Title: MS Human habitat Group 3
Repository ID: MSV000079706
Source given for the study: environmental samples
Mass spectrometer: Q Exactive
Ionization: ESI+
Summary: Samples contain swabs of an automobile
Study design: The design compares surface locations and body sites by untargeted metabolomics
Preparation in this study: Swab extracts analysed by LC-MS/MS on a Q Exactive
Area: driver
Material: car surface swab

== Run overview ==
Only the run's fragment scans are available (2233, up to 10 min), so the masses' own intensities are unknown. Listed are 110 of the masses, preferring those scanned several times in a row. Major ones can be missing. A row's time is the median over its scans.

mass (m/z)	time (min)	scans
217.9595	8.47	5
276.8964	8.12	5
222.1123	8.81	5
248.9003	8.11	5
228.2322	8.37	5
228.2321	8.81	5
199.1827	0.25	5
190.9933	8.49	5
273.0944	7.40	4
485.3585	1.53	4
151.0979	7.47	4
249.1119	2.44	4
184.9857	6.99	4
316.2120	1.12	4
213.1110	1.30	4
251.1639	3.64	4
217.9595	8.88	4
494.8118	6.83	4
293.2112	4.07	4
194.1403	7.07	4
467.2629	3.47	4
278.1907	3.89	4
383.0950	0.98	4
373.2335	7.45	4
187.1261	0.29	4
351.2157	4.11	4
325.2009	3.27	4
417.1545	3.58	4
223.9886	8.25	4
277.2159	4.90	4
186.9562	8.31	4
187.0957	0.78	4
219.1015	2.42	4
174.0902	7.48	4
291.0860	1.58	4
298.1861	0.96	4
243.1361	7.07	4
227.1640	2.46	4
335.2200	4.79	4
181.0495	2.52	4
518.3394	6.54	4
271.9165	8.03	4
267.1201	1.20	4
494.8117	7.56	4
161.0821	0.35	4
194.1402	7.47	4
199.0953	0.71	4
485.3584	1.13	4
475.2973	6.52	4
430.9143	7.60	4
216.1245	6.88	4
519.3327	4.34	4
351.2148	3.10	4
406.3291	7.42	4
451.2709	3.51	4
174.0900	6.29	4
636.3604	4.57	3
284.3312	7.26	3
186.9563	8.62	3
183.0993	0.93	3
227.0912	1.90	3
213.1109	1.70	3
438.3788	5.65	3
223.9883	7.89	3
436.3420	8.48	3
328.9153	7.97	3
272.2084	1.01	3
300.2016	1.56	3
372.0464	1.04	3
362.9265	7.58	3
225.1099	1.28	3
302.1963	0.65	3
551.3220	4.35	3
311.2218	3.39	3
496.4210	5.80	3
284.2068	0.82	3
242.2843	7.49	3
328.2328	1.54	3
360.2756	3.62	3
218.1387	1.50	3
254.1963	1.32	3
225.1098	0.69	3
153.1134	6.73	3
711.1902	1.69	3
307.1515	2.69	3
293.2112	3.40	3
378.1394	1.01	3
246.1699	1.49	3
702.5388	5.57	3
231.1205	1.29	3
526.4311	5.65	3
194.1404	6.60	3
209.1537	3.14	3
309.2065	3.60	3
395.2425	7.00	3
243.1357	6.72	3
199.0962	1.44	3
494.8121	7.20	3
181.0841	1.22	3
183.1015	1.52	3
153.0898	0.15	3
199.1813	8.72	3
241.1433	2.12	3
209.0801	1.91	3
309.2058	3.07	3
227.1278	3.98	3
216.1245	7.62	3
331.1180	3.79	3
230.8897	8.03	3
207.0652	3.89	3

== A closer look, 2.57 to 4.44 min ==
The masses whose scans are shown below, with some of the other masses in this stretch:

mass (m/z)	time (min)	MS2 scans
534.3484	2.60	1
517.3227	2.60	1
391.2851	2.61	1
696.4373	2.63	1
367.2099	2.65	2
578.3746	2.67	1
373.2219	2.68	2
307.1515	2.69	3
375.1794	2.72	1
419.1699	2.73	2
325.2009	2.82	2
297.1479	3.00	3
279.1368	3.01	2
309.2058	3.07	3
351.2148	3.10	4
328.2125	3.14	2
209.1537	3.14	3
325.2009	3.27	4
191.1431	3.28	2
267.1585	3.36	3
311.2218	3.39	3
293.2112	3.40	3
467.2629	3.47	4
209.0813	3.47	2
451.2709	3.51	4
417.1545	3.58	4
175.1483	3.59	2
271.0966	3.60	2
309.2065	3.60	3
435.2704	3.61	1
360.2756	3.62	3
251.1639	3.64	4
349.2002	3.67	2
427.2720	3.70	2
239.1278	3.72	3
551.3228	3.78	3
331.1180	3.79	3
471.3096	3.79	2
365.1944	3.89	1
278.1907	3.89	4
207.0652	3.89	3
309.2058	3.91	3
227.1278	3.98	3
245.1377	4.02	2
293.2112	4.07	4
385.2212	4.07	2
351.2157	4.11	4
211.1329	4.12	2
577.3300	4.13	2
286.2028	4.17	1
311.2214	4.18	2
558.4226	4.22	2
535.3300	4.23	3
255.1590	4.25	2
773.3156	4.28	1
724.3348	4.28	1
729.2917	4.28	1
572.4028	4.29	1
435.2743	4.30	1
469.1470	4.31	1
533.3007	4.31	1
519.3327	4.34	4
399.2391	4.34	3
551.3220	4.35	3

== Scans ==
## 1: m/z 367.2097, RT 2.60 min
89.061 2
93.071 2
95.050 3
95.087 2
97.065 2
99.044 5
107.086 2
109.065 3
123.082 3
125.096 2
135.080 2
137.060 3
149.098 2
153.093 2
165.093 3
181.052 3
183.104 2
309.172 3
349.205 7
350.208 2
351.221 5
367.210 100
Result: Fragments with one fitting formula: 109.065 C7H9O+, 107.086 C8H11+, 99.044 C5H7O2+, 97.065 C6H9O+, 95.050 C6H7O+. Formula: undetermined. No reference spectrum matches.

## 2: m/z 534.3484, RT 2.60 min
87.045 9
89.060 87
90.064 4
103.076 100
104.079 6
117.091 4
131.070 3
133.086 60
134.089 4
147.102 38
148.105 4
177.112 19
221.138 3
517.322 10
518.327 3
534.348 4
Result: Likely COCCOCCOCCOCCOCCOCCOCCOCCOCCOCCOCCO (C23H48O12, [M+NH4]+). (p = 0.77).
Candidates for C23H48O12 [M+NH4]+, with the chance of each:
  0.77 COCCOCCOCCOCCOCCOCCOCCOCCOCCOCCOCCO
  0.23 not listed
Peak formulas, by exact mass:
  534.348 = C23H52NO12+ (precursor)
  517.322 = C23H49O12+ loss of NH3
  177.112 = C8H17O4+
  147.102 = C7H15O3+ (piece *CCOCCOCCOC)
  133.086 = C6H13O3+
  117.091 = C6H13O2+
  103.076 = C5H11O2+ (piece *CCOCCOC)
  89.060 = C4H9O2+
  87.045 = C4H7O2+

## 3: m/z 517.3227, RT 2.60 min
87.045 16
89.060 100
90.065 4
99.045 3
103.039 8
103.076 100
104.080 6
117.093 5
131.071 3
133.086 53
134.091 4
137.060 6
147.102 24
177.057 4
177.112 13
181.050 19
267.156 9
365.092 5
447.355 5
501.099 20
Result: Comes out with scan 2, and the two masses fit one molecule, C23H48O12, as [M+NH4]+ there and [M+H]+ here. Tentatively COCCOCCOCCOCCOCCOCCOCCOCCOCCOCCOCCO (C23H48O12, [M+H]+). (p = 0.68).
Candidates for C23H48O12 [M+H]+, with the chance of each:
  0.68 COCCOCCOCCOCCOCCOCCOCCOCCOCCOCCOCCO
  0.32 not listed
Peak formulas, by exact mass:
  181.050 = C9H9O4+
  177.112 = C8H17O4+
  147.102 = C7H15O3+
  137.060 = C8H9O2+
  133.086 = C6H13O3+
  103.076 = C5H11O2+
  103.039 = C4H7O3+
  89.060 = C4H9O2+
  87.045 = C4H7O2+

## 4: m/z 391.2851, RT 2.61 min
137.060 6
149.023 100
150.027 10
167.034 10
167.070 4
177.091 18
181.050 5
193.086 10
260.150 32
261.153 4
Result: C24H39O4+; most likely C24H38O4 as [M+H]+. No structure assigned. (p = 0.85).
Peak formulas, by exact mass:
  193.086 = C11H13O3+
  181.050 = C9H9O4+
  177.091 = C11H13O2+
  167.034 = C8H7O4+
  149.023 = C8H5O3+
  137.060 = C8H9O2+

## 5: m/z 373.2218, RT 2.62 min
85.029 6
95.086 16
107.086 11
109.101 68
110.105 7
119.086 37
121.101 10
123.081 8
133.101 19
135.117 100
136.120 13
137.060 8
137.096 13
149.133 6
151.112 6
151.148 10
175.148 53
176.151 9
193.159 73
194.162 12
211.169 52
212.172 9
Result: C19H33O7+; most likely C19H32O7 as [M+H]+. No structure assigned. (p = 0.98). Likely class: Fatty Acyls.
Candidates for C19H32O7 [M+H]+, with the chance of each:
  0.12 CC1=CC(=O)CC(C)(C)C1CCC(C)OC1OC(CO)C(O)C(O)C1O
  0.88 not listed
Peak formulas, by exact mass:
  211.169 = C13H23O2+
  193.159 = C13H21O+
  175.148 = C13H19+
  151.148 = C11H19+
  151.112 = C10H15O+
  149.133 = C11H17+
  137.096 = C9H13O+
  137.060 = C8H9O2+
  135.117 = C10H15+
  133.101 = C10H13+
  119.086 = C9H11+
  109.101 = C8H13+
  107.086 = C8H11+
  95.086 = C7H11+
  85.029 = C4H5O2+

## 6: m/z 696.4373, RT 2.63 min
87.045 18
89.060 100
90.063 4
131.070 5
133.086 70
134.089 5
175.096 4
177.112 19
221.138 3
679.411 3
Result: Likely HO-PEG15-OH, OCCOCCOCCOCCOCCOCCOCCOCCOCCOCCOCCOCCOCCOCCOCCO (C30H62O16, [M+NH4]+). (p = 0.89). Likely class: Organooxygen compounds.
Candidates for C30H62O16 [M+NH4]+, with the chance of each:
  0.89 HO-PEG15-OH, OCCOCCOCCOCCOCCOCCOCCOCCOCCOCCOCCOCCOCCOCCOCCO
  0.11 not listed
Peak formulas, by exact mass:
  177.112 = C8H17O4+ (piece *CCOCCOCCOCCO)
  175.096 = C8H15O4+
  133.086 = C6H13O3+ (piece *CCOCCOCCO)
  131.070 = C6H11O3+
  89.060 = C4H9O2+ (piece *CCOCCO)
  87.045 = C4H7O2+

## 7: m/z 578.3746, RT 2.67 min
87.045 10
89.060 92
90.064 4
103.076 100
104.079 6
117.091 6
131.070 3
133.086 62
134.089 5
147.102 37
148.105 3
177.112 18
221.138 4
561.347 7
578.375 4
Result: Likely COCCOCCOCCOCCOCCOCCOCCOCCOCCOCCOCCOCCO (C25H52O13, [M+NH4]+). (p = 0.70).
Candidates for C25H52O13 [M+NH4]+, with the chance of each:
  0.70 COCCOCCOCCOCCOCCOCCOCCOCCOCCOCCOCCOCCO
  0.30 not listed
Peak formulas, by exact mass:
  578.375 = C25H56NO13+ (precursor)
  561.347 = C25H53O13+ loss of NH3
  177.112 = C8H17O4+
  147.102 = C7H15O3+ (piece *CCOCCOCCOC)
  133.086 = C6H13O3+
  117.091 = C6H13O2+
  103.076 = C5H11O2+ (piece *CCOCCOC)
  89.060 = C4H9O2+
  87.045 = C4H7O2+

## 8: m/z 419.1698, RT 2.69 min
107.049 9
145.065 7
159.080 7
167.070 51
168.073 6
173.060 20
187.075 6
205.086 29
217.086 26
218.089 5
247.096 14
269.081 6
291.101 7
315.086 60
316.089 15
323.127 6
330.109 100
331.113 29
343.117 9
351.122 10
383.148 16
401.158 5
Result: [M+H]+ of C22H26O8; probably syringaresinol, COc1cc(C2OCC3C(c4cc(OC)c(O)c(OC)c4)OCC23)cc(OC)c1O or a near isomer. (p = 0.80).
Candidates for C22H26O8 [M+H]+, with the chance of each:
  0.44 syringaresinol, COc1cc(C2OCC3C(c4cc(OC)c(O)c(OC)c4)OCC23)cc(OC)c1O
  0.56 not listed
Peak formulas, by exact mass:
  401.158 = C22H25O7+ loss of H2O
  383.148 = C22H23O6+ loss of 2 H2O
  351.122 = C21H19O5+
  343.117 = C19H19O6+ loss of C3H8O2
  330.109 = C18H18O6+•
  323.127 = C20H19O4+
  315.086 = C17H15O6+
  291.101 = C19H15O3+
  269.081 = C16H13O4+
  247.096 = C14H15O4+
  217.086 = C13H13O3+
  205.086 = C12H13O3+
  187.075 = C12H11O2+
  173.060 = C11H9O2+
  167.070 = C9H11O3+
  159.080 = C11H11O+
  145.065 = C10H9O+
  107.049 = C7H7O+

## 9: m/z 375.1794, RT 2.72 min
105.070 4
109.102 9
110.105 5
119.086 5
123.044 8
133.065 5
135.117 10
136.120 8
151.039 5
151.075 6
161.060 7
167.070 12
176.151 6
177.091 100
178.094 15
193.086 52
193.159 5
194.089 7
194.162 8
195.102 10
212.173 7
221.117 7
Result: C21H27O6+; most likely C21H26O6 as [M+H]+. No structure assigned. (p = 0.77).
Candidates for C21H26O6 [M+H]+, with the chance of each:
  0.05 Hexahydrocurcumin, COc1cc(CCC(=O)CC(O)CCc2ccc(O)c(OC)c2)ccc1O
  0.04 CC=Cc1cc(OC)c(O)c(C(CO)Cc2cc(OC)c(O)c(OC)c2)c1
  0.04 COc1cc(C2Oc3c(OC)cc(CCCO)cc3C2C)cc(OC)c1O (in silico)
  0.87 not listed
Peak formulas, by exact mass:
  221.117 = C13H17O3+
  195.102 = C11H15O3+
  193.159 = C13H21O+
  193.086 = C11H13O3+
  177.091 = C11H13O2+
  167.070 = C9H11O3+
  161.060 = C10H9O2+
  151.075 = C9H11O2+
  151.039 = C8H7O3+
  135.117 = C10H15+
  133.065 = C9H9O+
  123.044 = C7H7O2+
  119.086 = C9H11+
  109.102 = C8H13+

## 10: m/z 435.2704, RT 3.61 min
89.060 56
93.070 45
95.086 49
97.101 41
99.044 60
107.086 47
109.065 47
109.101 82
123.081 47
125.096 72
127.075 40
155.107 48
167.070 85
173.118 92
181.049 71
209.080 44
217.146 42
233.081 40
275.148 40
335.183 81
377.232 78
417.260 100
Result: Mass differences fit H2O to 417.260. Formula candidates: C20H39N2O8+ 0.64. Top candidate: [M+H]+ of C20H38N2O8. If C20H39N2O8+: peaks explained: 417.260 C20H37N2O7+, 335.183 C14H27N2O7+, 233.081 C13H13O4+, 181.049 C9H9O4+, 173.118 C9H17O3+, 167.070 C9H11O3+, 155.107 C9H15O2+, 127.075 C7H11O2+, 109.101 C8H13+, 109.065 C7H9O+, 107.086 C8H11+, 99.044 C5H7O2+, 97.101 C7H13+, 95.086 C7H11+, 93.070 C7H9+, 89.060 C4H9O2+. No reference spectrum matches.

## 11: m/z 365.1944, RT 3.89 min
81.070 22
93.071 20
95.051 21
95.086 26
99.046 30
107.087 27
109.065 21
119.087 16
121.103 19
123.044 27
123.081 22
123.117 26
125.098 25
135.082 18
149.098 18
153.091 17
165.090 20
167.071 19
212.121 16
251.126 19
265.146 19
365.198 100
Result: Tentative composition C20H29O6+. A better scan would help confirm this.

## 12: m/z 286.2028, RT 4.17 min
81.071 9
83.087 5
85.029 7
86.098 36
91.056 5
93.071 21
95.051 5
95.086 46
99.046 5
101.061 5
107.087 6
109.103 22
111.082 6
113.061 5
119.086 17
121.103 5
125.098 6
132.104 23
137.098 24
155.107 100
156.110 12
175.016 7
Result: Fragments with one fitting formula: 155.107 C9H15O2+, 95.086 C7H11+, 85.029 C4H5O2+. Formula: undetermined. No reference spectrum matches.

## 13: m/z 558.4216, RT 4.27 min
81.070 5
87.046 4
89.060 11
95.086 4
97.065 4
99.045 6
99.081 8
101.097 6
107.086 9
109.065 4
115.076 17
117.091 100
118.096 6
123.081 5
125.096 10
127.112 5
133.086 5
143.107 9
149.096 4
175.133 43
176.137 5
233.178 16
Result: Likely PPG (9), CC(O)COC(C)COC(C)COC(C)COC(C)COC(C)COC(C)COC(C)COC(C)CO (C27H56O10, [M+NH4]+). (p = 0.82).
Candidates for C27H56O10 [M+NH4]+, with the chance of each:
  0.82 PPG (9), CC(O)COC(C)COC(C)COC(C)COC(C)COC(C)COC(C)COC(C)COC(C)CO
  0.18 not listed
Peak formulas, by exact mass:
  233.178 = C15H23NO+•
  175.133 = C9H19O3+
  149.096 = C10H13O+
  143.107 = C8H15O2+
  133.086 = C6H13O3+
  127.112 = C8H15O+
  117.091 = C6H13O2+
  115.076 = C6H11O2+
  109.065 = C7H9O+
  107.086 = C8H11+
  101.097 = C6H13O+
  99.081 = C6H11O+
  99.045 = C5H7O2+
  97.065 = C6H9O+
  95.086 = C7H11+
  89.060 = C4H9O2+ (piece *COC(C)CO)
  81.070 = C6H9+

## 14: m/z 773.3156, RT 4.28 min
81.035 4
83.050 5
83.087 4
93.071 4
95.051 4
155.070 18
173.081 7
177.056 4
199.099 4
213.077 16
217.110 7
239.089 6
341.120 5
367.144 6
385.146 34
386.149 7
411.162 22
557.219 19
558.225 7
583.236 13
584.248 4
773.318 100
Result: Tentative composition C34H54NaO18+. (p = 0.69).
Candidates for C34H54O18 [M+Na]+, with the chance of each:
  0.10 O=C(CCCCC(=O)OCCOC(=O)CCCCC(=O)OCCOC(=O)CCCCC(=O)OCCOC(=O)CCCCC(=O)OCCO)OCCO (in silico)
  0.90 not listed
Peak formulas, by exact mass:
  773.318 = C34H54NaO18+ (precursor)
  584.248 = C28H40O13+•
  583.236 = C26H40NaO13+
  557.219 = C24H38NaO13+
  411.162 = C18H28NaO9+
  385.146 = C16H26NaO9+
  341.120 = C14H22NaO8+
  239.089 = C10H16NaO5+
  213.077 = C10H13O5+
  173.081 = C8H13O4+
  155.070 = C8H11O3+

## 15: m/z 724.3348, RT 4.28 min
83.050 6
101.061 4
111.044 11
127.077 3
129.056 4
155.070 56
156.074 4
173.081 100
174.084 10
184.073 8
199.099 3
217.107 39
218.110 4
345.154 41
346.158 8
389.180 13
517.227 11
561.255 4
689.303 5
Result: C32H54NO17+; most likely C32H50O17 as [M+NH4]+. No structure assigned. (p = 0.76).
Peak formulas, by exact mass:
  689.303 = C32H49O16+ loss of H2O + NH3
  517.227 = C24H37O12+
  389.180 = C18H29O9+
  345.154 = C16H25O8+
  217.107 = C10H17O5+
  173.081 = C8H13O4+
  155.070 = C8H11O3+
  111.044 = C6H7O2+
  83.050 = C5H7O+

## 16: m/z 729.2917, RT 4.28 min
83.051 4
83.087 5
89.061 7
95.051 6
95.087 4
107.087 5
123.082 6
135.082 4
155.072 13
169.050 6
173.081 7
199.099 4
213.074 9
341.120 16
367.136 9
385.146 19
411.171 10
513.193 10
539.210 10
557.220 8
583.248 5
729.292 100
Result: Elutes with scan 15, and the two masses fit one molecule, C32H50O17, as [M+NH4]+ there and [M+Na]+ here. So this ion is probably C32H50NaO17+.

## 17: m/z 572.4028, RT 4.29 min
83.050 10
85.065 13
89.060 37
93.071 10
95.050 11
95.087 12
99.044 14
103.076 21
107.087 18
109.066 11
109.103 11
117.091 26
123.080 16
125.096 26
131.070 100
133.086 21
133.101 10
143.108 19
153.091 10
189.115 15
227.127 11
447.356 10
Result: Tentative composition C27H58NO11+. A better scan would help confirm this. (p = 0.74).
Peak formulas, by exact mass:
  227.127 = C12H19O4+
  189.115 = C12H15NO+•
  153.091 = C9H13O2+
  133.101 = C10H13+
  133.086 = C6H13O3+
  131.070 = C6H11O3+
  117.091 = C6H13O2+
  103.076 = C5H11O2+
  99.044 = C5H7O2+
  95.050 = C6H7O+
  89.060 = C4H9O2+
  85.065 = C5H9O+
  83.050 = C5H7O+

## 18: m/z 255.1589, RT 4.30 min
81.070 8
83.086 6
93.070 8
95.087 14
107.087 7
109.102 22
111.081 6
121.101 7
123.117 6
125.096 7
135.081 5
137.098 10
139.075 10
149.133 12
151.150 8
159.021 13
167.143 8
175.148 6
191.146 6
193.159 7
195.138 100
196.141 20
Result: C14H23O4+; most likely C14H22O4 as [M+H]+. No structure assigned. (p = 0.87).
Peak formulas, by exact mass:
  195.138 = C12H19O2+ loss of C2H4O2
  193.159 = C13H21O+ loss of CH2O3
  175.148 = C13H19+ loss of CH4O4
  167.143 = C11H19O+ loss of C3H4O3
  149.133 = C11H17+
  139.075 = C8H11O2+
  123.117 = C9H15+
  111.081 = C7H11O+
  109.102 = C8H13+
  93.070 = C7H9+
  83.086 = C6H11+
  81.070 = C6H9+

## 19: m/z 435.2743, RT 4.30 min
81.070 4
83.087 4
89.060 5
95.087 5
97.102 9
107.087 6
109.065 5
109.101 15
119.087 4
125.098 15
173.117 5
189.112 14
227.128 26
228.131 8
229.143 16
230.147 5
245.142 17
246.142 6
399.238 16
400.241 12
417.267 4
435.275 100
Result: Fragments with one fitting formula: 173.117 C9H17O3+, 109.101 C8H13+, 109.065 C7H9O+, 97.102 C7H13+, 89.060 C4H9O2+, 81.070 C6H9+. Commonly read as 89.060 (polyethylene glycol unit), though other structures fit. Formula: undetermined. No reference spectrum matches.

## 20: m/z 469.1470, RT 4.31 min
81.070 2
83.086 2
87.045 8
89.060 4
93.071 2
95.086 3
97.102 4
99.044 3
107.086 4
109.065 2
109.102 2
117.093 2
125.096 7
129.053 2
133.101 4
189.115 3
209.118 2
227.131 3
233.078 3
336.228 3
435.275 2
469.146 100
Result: Tentative composition C23H26NaO9+. (p = 0.67).
Peak formulas, by exact mass:
  469.146 = C23H26NaO9+ (precursor)
  233.078 = C11H14NaO4+
  209.118 = C12H17O3+
  133.101 = C10H13+
  129.053 = C4H10NaO3+
  109.102 = C8H13+
  109.065 = C7H9O+
  107.086 = C8H11+
  99.044 = C5H7O2+
  97.102 = C7H13+
  95.086 = C7H11+
  89.060 = C4H9O2+
  87.045 = C4H7O2+
  83.086 = C6H11+
  81.070 = C6H9+

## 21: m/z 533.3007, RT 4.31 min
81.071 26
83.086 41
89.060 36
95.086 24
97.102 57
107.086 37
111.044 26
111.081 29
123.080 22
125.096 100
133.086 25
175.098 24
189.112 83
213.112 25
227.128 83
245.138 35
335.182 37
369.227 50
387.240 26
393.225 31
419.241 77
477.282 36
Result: Fragments with one fitting formula: 133.086 C6H13O3+, 111.081 C7H11O+, 111.044 C6H7O2+, 107.086 C8H11+, 97.102 C7H13+, 95.086 C7H11+, 89.060 C4H9O2+, 83.086 C6H11+, 81.071 C6H9+. Commonly read as 133.086 (polyethylene glycol unit), 89.060 (polyethylene glycol unit), though other structures fit. Formula: undetermined. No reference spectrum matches.

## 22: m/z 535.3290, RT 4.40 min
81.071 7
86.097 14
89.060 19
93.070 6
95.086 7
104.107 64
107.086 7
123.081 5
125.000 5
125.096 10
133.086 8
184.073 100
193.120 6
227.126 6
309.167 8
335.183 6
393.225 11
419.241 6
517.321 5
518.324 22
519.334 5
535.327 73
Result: Fragments with one fitting formula: 133.086 C6H13O3+, 107.086 C8H11+, 104.107 C5H14NO+, 95.086 C7H11+, 93.070 C7H9+, 89.060 C4H9O2+, 86.097 C5H12N+, 81.071 C6H9+. Commonly read as 104.107 (choline), 89.060 (polyethylene glycol unit), though other structures fit. Formula: undetermined. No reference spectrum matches.

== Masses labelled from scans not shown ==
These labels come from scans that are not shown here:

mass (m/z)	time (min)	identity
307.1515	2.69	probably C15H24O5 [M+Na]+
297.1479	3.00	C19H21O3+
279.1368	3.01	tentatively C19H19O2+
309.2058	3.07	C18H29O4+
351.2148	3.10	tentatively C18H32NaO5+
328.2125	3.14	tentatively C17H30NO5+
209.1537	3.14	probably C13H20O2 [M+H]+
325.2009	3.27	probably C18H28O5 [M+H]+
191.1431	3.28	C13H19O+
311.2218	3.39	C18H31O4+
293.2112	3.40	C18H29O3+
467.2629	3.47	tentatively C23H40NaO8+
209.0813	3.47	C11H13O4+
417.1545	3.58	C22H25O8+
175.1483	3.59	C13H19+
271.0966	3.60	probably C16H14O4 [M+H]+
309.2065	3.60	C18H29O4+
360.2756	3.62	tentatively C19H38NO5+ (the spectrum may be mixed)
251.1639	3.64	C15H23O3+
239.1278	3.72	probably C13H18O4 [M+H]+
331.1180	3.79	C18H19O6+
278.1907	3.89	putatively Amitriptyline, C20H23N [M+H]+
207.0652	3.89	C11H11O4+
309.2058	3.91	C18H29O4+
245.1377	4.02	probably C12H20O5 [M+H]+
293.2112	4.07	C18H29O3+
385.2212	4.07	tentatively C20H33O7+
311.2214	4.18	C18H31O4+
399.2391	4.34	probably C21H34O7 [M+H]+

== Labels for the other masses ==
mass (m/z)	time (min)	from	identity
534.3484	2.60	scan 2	likely COCCOCCOCCOCCOCCOCCOCCOCCOCCOCCOCCO, C23H48O12 [M+NH4]+, usually a lab contaminant
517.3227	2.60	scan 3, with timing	probably [M+H]+ of the molecule that gives 534.3484 (likely COCCOCCOCCOCCOCCOCCOCCOCCOCCOCCOCCO), usually a lab contaminant
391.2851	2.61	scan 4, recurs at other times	probably C24H38O4 [M+H]+ (perhaps background, or a peak's tail)
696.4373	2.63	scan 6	likely HO-PEG15-OH, C30H62O16 [M+NH4]+, usually a lab contaminant
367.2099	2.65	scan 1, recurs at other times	unknown (perhaps background, or a peak's tail)
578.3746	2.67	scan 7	likely COCCOCCOCCOCCOCCOCCOCCOCCOCCOCCOCCOCCO, C25H52O13 [M+NH4]+, usually a lab contaminant
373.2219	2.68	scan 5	probably C19H32O7 [M+H]+
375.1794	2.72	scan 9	probably C21H26O6 [M+H]+
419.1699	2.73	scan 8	likely syringaresinol or an isomer, C22H26O8 [M+H]+
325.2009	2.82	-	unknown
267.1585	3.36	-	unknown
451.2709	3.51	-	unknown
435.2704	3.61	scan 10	unknown
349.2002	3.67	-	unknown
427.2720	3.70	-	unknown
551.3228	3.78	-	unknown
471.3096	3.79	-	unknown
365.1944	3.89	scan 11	tentatively C20H29O6+
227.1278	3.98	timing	probably [M+H-H2O]+ of the molecule that gives 245.1377 (C12H20O5)
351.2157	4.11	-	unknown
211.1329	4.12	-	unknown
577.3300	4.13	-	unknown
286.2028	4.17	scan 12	unknown
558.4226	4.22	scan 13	likely PPG (9), C27H56O10 [M+NH4]+, usually a lab contaminant
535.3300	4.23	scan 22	unknown
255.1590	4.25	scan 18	probably C14H22O4 [M+H]+
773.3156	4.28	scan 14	tentatively C34H54NaO18+
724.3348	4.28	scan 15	probably C32H50O17 [M+NH4]+
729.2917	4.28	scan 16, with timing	probably [M+Na]+ of the molecule that gives 724.3348 (C32H50O17)
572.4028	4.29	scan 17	tentatively C27H58NO11+
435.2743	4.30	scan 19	unknown
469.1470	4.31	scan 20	tentatively C23H26NaO9+
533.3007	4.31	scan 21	unknown
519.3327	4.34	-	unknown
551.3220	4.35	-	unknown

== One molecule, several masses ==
- At 2.60 min, 2 masses probably come from one molecule, likely COCCOCCOCCOCCOCCOCCOCCOCCOCCOCCOCCO (C23H48O12), usually a lab contaminant: 534.3484 [M+NH4]+ and 517.3227 [M+H]+.
- At 4.02 min, 2 masses probably come from one molecule, C12H20O5: 245.1377 [M+H]+ and 227.1278 [M+H-H2O]+.
- At 4.28 min, 2 masses probably come from one molecule, C32H50O17: 724.3348 [M+NH4]+ and 729.2917 [M+Na]+.